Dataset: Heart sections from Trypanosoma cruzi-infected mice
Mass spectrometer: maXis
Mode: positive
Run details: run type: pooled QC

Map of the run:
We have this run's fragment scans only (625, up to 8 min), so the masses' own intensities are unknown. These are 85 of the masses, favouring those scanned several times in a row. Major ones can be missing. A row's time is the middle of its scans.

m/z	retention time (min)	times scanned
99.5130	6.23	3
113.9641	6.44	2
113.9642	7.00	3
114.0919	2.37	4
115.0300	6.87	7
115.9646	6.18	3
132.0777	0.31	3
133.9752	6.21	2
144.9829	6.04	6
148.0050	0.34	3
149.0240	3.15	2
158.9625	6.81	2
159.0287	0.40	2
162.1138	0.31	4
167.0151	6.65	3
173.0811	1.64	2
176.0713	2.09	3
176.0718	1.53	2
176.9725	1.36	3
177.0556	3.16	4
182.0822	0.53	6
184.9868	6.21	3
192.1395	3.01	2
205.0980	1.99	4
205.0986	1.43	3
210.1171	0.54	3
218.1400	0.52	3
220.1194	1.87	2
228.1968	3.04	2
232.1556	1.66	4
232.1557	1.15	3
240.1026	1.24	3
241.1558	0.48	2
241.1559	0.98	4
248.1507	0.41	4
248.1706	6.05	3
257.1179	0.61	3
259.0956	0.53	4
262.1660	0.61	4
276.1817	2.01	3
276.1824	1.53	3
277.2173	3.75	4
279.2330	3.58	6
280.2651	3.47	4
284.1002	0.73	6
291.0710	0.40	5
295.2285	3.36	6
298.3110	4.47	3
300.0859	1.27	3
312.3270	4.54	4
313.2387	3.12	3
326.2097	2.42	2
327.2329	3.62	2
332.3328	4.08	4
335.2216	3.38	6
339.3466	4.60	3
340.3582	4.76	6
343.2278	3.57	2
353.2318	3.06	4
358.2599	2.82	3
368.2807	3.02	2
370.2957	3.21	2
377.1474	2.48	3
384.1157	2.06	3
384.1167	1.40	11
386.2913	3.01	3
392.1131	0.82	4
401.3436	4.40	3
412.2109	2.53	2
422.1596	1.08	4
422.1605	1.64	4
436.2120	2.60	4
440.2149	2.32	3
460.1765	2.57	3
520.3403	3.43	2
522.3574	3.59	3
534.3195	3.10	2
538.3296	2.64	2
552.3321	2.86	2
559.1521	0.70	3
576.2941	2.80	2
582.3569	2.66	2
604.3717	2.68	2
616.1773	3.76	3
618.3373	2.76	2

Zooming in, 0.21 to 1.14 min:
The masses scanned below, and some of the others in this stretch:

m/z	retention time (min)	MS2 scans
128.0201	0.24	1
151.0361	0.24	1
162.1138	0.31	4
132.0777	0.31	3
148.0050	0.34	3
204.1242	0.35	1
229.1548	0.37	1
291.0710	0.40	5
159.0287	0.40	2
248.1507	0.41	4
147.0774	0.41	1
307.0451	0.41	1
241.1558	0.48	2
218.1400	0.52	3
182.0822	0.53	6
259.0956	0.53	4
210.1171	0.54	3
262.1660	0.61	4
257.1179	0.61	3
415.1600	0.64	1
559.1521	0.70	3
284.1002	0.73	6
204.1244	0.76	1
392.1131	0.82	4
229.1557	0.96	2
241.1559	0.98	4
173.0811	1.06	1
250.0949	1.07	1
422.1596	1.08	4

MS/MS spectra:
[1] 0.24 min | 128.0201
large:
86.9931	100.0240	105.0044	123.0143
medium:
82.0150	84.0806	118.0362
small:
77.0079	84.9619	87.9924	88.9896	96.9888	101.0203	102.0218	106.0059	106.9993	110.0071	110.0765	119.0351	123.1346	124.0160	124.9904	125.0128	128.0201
Likely magnesium adduct ion: MgC3H6NO3+.

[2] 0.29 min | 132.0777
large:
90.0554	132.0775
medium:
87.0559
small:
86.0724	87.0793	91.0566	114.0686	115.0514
[M+H]+ of C4H9N3O2, probably Creatine, CN(CC(=O)O)C(=N)N. Likely class: Carboxylic acids and derivatives.
Peaks: m/z 132.0775 precursor | m/z 90.0554 C3H8NO2+ | m/z 87.0559 C3H7N2O+
Ranked candidates for C4H9N3O2 [M+H]+: 86% Creatine, CN(CC(=O)O)C(=N)N | 14% other

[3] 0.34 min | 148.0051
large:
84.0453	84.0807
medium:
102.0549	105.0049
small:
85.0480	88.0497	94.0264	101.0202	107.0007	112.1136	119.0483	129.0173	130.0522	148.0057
Tentative composition C2H7NNaO3S+. Another ion of the same compound would help confirm this. Much of the strong signal is not assigned to this ion.

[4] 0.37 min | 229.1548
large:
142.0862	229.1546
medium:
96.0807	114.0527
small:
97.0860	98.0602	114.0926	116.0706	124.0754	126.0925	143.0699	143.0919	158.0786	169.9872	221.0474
[M]+ of C11H21N2O3; best candidate, uncertain: Tmap, CC(C(=O)N1CCCC1C(=O)[O-])[N+](C)(C)C.
Peaks: m/z 229.1546 precursor | m/z 142.0862 C7H12NO2+ | m/z 124.0754 C7H10NO+ | m/z 116.0706 C5H10NO2+ | m/z 114.0926 C6H12NO+ | m/z 96.0807 C6H10N+
Ranked candidates: 69% Tmap, CC(C(=O)N1CCCC1C(=O)[O-])[N+](C)(C)C as [M]+ | 3% C[N+](C)(C)CCC(=O)N1CCCC1C(=O)O as [M]+ (in silico) | 28% other

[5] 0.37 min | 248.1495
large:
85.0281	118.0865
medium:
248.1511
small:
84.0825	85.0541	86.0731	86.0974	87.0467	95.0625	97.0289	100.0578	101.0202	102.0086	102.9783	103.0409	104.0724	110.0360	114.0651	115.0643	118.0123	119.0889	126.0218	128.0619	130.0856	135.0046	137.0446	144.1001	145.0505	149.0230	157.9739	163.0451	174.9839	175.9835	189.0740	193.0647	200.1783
Tentatively the lipid CAR 4:0;O (C11H21NO5, [M+H]+).
Peaks: m/z 248.1511 precursor | m/z 145.0505 C6H9O4+ | m/z 118.0865 C5H12NO2+ | m/z 85.0281 C4H5O2+

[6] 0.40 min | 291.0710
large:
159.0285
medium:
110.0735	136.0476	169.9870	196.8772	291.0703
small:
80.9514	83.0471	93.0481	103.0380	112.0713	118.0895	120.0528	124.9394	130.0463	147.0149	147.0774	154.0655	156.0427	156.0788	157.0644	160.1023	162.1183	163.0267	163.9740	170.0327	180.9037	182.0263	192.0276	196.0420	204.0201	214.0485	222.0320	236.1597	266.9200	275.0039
[M+Na]+ of C10H12N4O5; best candidate, uncertain: Inosine, O=c1nc[nH]c2c1ncn2C1OC(CO)C(O)C1O. Likely class: Purine nucleosides. This scan alone may not settle the call.
Peaks: m/z 291.0703 precursor | m/z 192.0276 C7H7NNaO4+ | m/z 170.0327 C7H5N3NaO+ | m/z 159.0285 C5H4N4NaO+ | m/z 156.0788 C9H11NNa+ | m/z 156.0427 C8H7NNaO+ | m/z 136.0476 C4H7N3NaO+ | m/z 120.0528 C4H7N3Na+ | m/z 83.0471 C3H8NaO+
Ranked candidates for C10H12N4O5 [M+Na]+: 69% Inosine, O=c1nc[nH]c2c1ncn2C1OC(CO)C(O)C1O | 4% Allopurinol riboside, OCC1OC(n2ncc3c(O)ncnc32)C(O)C1O | 27% other

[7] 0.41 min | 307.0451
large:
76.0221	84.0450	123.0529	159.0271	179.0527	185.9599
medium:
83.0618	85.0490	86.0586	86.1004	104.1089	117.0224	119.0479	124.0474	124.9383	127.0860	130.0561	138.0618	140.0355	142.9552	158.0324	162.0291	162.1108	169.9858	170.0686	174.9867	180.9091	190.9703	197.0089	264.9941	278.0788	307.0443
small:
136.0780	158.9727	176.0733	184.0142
Comes out with scan 6, and the two masses fit one molecule, C10H12N4O5, as [M+Na]+ there and [M+K]+ here. From this scan alone: Fragments with one fitting formula: 84.0450 C4H6NO+, 83.0618 C4H7N2+. Often a marker: 84.0450 (glutamate or glutamine fragment); isomers are possible.

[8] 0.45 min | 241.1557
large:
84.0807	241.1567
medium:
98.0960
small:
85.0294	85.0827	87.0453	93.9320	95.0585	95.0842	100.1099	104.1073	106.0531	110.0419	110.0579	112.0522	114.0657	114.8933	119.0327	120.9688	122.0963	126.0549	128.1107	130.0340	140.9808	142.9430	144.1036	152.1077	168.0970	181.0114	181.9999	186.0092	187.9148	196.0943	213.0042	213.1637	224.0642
C12H21N2O3+; most likely C12H20N2O3 as [M+H]+. No structure assigned.
Peaks: m/z 241.1567 precursor | m/z 152.1077 C9H14NO+ | m/z 144.1036 C7H14NO2+ | m/z 126.0549 C6H8NO2+ | m/z 122.0963 C8H12N+ | m/z 104.1073 C5H14NO+ | m/z 98.0960 C6H12N+ | m/z 87.0453 C4H7O2+ | m/z 85.0294 C4H5O2+ | m/z 84.0807 C5H10N+

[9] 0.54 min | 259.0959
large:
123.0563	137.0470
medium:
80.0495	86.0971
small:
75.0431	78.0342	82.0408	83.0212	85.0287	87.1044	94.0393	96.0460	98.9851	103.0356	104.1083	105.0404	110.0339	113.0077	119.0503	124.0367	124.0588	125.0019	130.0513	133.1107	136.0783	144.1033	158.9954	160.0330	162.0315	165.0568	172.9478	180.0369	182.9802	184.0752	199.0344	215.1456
Fragments with one fitting formula: 110.0339 C4H4N3O+, 104.1083 C5H14NO+, 96.0460 C5H6NO+, 86.0971 C5H12N+, 85.0287 C4H5O2+, 80.0495 C5H6N+.

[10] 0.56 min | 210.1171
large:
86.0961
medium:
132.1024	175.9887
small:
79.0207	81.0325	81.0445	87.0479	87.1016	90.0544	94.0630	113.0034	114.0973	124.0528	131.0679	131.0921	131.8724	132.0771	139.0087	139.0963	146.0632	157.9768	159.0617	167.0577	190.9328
Formula candidates: C8H20NO3S+ 0.32. Fragments with one fitting formula: 90.0544 C3H8NO2+, 86.0961 C5H12N+. Often a marker: 86.0961 (leucine or isoleucine immonium); isomers are possible.

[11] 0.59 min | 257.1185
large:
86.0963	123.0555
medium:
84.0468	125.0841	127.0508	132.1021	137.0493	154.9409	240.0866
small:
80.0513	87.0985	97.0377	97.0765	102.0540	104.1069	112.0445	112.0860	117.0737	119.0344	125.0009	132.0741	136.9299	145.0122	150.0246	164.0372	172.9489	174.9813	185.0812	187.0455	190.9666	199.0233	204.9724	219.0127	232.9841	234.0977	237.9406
Fragments with one fitting formula: 104.1069 C5H14NO+, 97.0765 C5H9N2+, 86.0963 C5H12N+. Often a marker: 86.0963 (leucine or isoleucine immonium); isomers are possible.

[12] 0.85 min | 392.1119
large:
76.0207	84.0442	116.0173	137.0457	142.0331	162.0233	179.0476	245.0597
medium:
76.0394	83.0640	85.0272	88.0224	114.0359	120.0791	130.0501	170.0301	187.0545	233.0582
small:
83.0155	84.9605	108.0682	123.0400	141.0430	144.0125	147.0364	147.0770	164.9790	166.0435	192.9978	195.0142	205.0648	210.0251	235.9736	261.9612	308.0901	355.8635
Fragments with one fitting formula: 130.0501 C5H8NO3+, 76.0394 C2H6NO2+.

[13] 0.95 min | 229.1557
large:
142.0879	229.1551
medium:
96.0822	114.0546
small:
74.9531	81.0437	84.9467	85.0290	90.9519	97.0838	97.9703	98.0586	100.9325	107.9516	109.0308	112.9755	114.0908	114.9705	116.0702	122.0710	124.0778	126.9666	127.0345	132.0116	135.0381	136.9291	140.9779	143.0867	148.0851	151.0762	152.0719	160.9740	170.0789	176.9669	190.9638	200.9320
[M]+ of C11H21N2O3; best candidate, uncertain: Tmap, CC(C(=O)N1CCCC1C(=O)[O-])[N+](C)(C)C.
Peaks: m/z 229.1551 precursor | m/z 142.0879 C7H12NO2+ | m/z 116.0702 C5H10NO2+ | m/z 114.0908 C6H12NO+ | m/z 114.0546 C5H8NO2+ | m/z 96.0822 C6H10N+ | m/z 85.0290 C4H5O2+
Ranked candidates: 65% Tmap, CC(C(=O)N1CCCC1C(=O)[O-])[N+](C)(C)C as [M]+ | 3% C[N+](C)(C)CCC(=O)N1CCCC1C(=O)O as [M]+ (in silico) | 32% other

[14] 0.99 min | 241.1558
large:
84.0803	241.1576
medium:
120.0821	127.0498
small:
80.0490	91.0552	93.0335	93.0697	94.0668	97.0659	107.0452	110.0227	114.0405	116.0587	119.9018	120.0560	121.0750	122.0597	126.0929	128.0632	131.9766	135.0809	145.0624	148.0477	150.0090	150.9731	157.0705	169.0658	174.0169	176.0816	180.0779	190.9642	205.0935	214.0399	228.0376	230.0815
Fragments with one fitting formula: 126.0929 C7H12NO+, 120.0821 C8H10N+, 97.0659 C6H9O+, 91.0552 C7H7+, 84.0803 C5H10N+. Often a marker: 120.0821 (phenylalanine immonium), 84.0803 (lysine or pipecolate immonium); isomers are possible.

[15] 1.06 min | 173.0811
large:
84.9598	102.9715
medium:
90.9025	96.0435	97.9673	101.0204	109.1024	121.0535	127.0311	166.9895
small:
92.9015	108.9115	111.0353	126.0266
Reads as inorganic or metal-containing ion. This scan alone may not settle the call.

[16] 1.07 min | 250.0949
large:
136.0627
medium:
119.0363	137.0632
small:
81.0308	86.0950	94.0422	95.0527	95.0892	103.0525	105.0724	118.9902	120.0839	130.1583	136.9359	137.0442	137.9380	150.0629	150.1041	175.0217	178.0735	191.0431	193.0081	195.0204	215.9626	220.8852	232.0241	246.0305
C10H12N5O3+; most likely C10H11N5O3 as [M+H]+. No structure assigned. This scan alone may not settle the call.
Peaks: m/z 136.0627 C5H6N5+ | m/z 119.0363 C5H3N4+

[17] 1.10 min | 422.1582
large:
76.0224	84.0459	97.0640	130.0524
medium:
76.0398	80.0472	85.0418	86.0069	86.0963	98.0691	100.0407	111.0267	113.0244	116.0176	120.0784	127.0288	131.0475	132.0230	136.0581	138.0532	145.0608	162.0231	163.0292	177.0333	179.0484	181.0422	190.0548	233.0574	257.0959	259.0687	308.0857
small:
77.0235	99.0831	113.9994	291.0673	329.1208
Tentative composition C16H28N3O8S+. This scan alone may not settle the call.
Peaks: m/z 257.0959 C11H17N2O3S+ | m/z 190.0548 C7H12NO3S+ | m/z 181.0422 C8H9N2OS+ | m/z 162.0231 C5H8NO3S+ | m/z 145.0608 C5H9N2O3+ | m/z 132.0230 C3H6N3OS+ | m/z 116.0176 C4H6NOS+ | m/z 113.0244 C5H5O3+ | m/z 111.0267 C6H7S+ | m/z 100.0407 C4H6NO2+ | m/z 97.0640 C6H9O+ | m/z 86.0963 C5H12N+ | m/z 86.0069 C3H4NS+ | m/z 84.0459 C4H6NO+ | m/z 76.0398 C2H6NO2+ | m/z 76.0224 C2H6NS+

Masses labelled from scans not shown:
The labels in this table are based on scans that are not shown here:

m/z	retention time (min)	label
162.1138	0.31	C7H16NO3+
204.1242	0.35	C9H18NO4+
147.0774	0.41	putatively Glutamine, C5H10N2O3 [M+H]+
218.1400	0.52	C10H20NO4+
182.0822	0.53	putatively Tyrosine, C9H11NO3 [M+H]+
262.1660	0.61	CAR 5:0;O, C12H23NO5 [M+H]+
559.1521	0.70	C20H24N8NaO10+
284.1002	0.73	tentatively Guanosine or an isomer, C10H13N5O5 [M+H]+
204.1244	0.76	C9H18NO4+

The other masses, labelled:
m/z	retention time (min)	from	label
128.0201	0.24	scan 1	probably a magnesium adduct ion
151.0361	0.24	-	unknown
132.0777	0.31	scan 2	likely Creatine, C4H9N3O2 [M+H]+
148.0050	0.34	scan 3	tentatively C2H7NNaO3S+ (the spectrum may be mixed)
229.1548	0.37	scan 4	tentatively Tmap, C11H21N2O3 [M]+
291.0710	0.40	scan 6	tentatively Inosine, C10H12N4O5 [M+Na]+
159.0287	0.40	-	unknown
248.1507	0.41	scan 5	tentatively CAR 4:0;O, C11H21NO5 [M+H]+
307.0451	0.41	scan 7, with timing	probably [M+K]+ of the molecule that gives 291.0710 (tentatively Inosine)
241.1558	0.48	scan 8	probably C12H20N2O3 [M+H]+
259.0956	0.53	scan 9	unknown
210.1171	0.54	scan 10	unknown
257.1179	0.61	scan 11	unknown
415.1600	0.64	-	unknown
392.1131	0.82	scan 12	unknown
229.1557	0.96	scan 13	tentatively Tmap, C11H21N2O3 [M]+
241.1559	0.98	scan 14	unknown
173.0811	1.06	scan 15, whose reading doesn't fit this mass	unknown
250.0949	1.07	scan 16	probably C10H11N5O3 [M+H]+
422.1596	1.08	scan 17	tentatively C16H28N3O8S+

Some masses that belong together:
- At 0.40 min, 2 masses probably come from one molecule, tentatively Inosine (C10H12N4O5): 291.0710 [M+Na]+ and 307.0451 [M+K]+.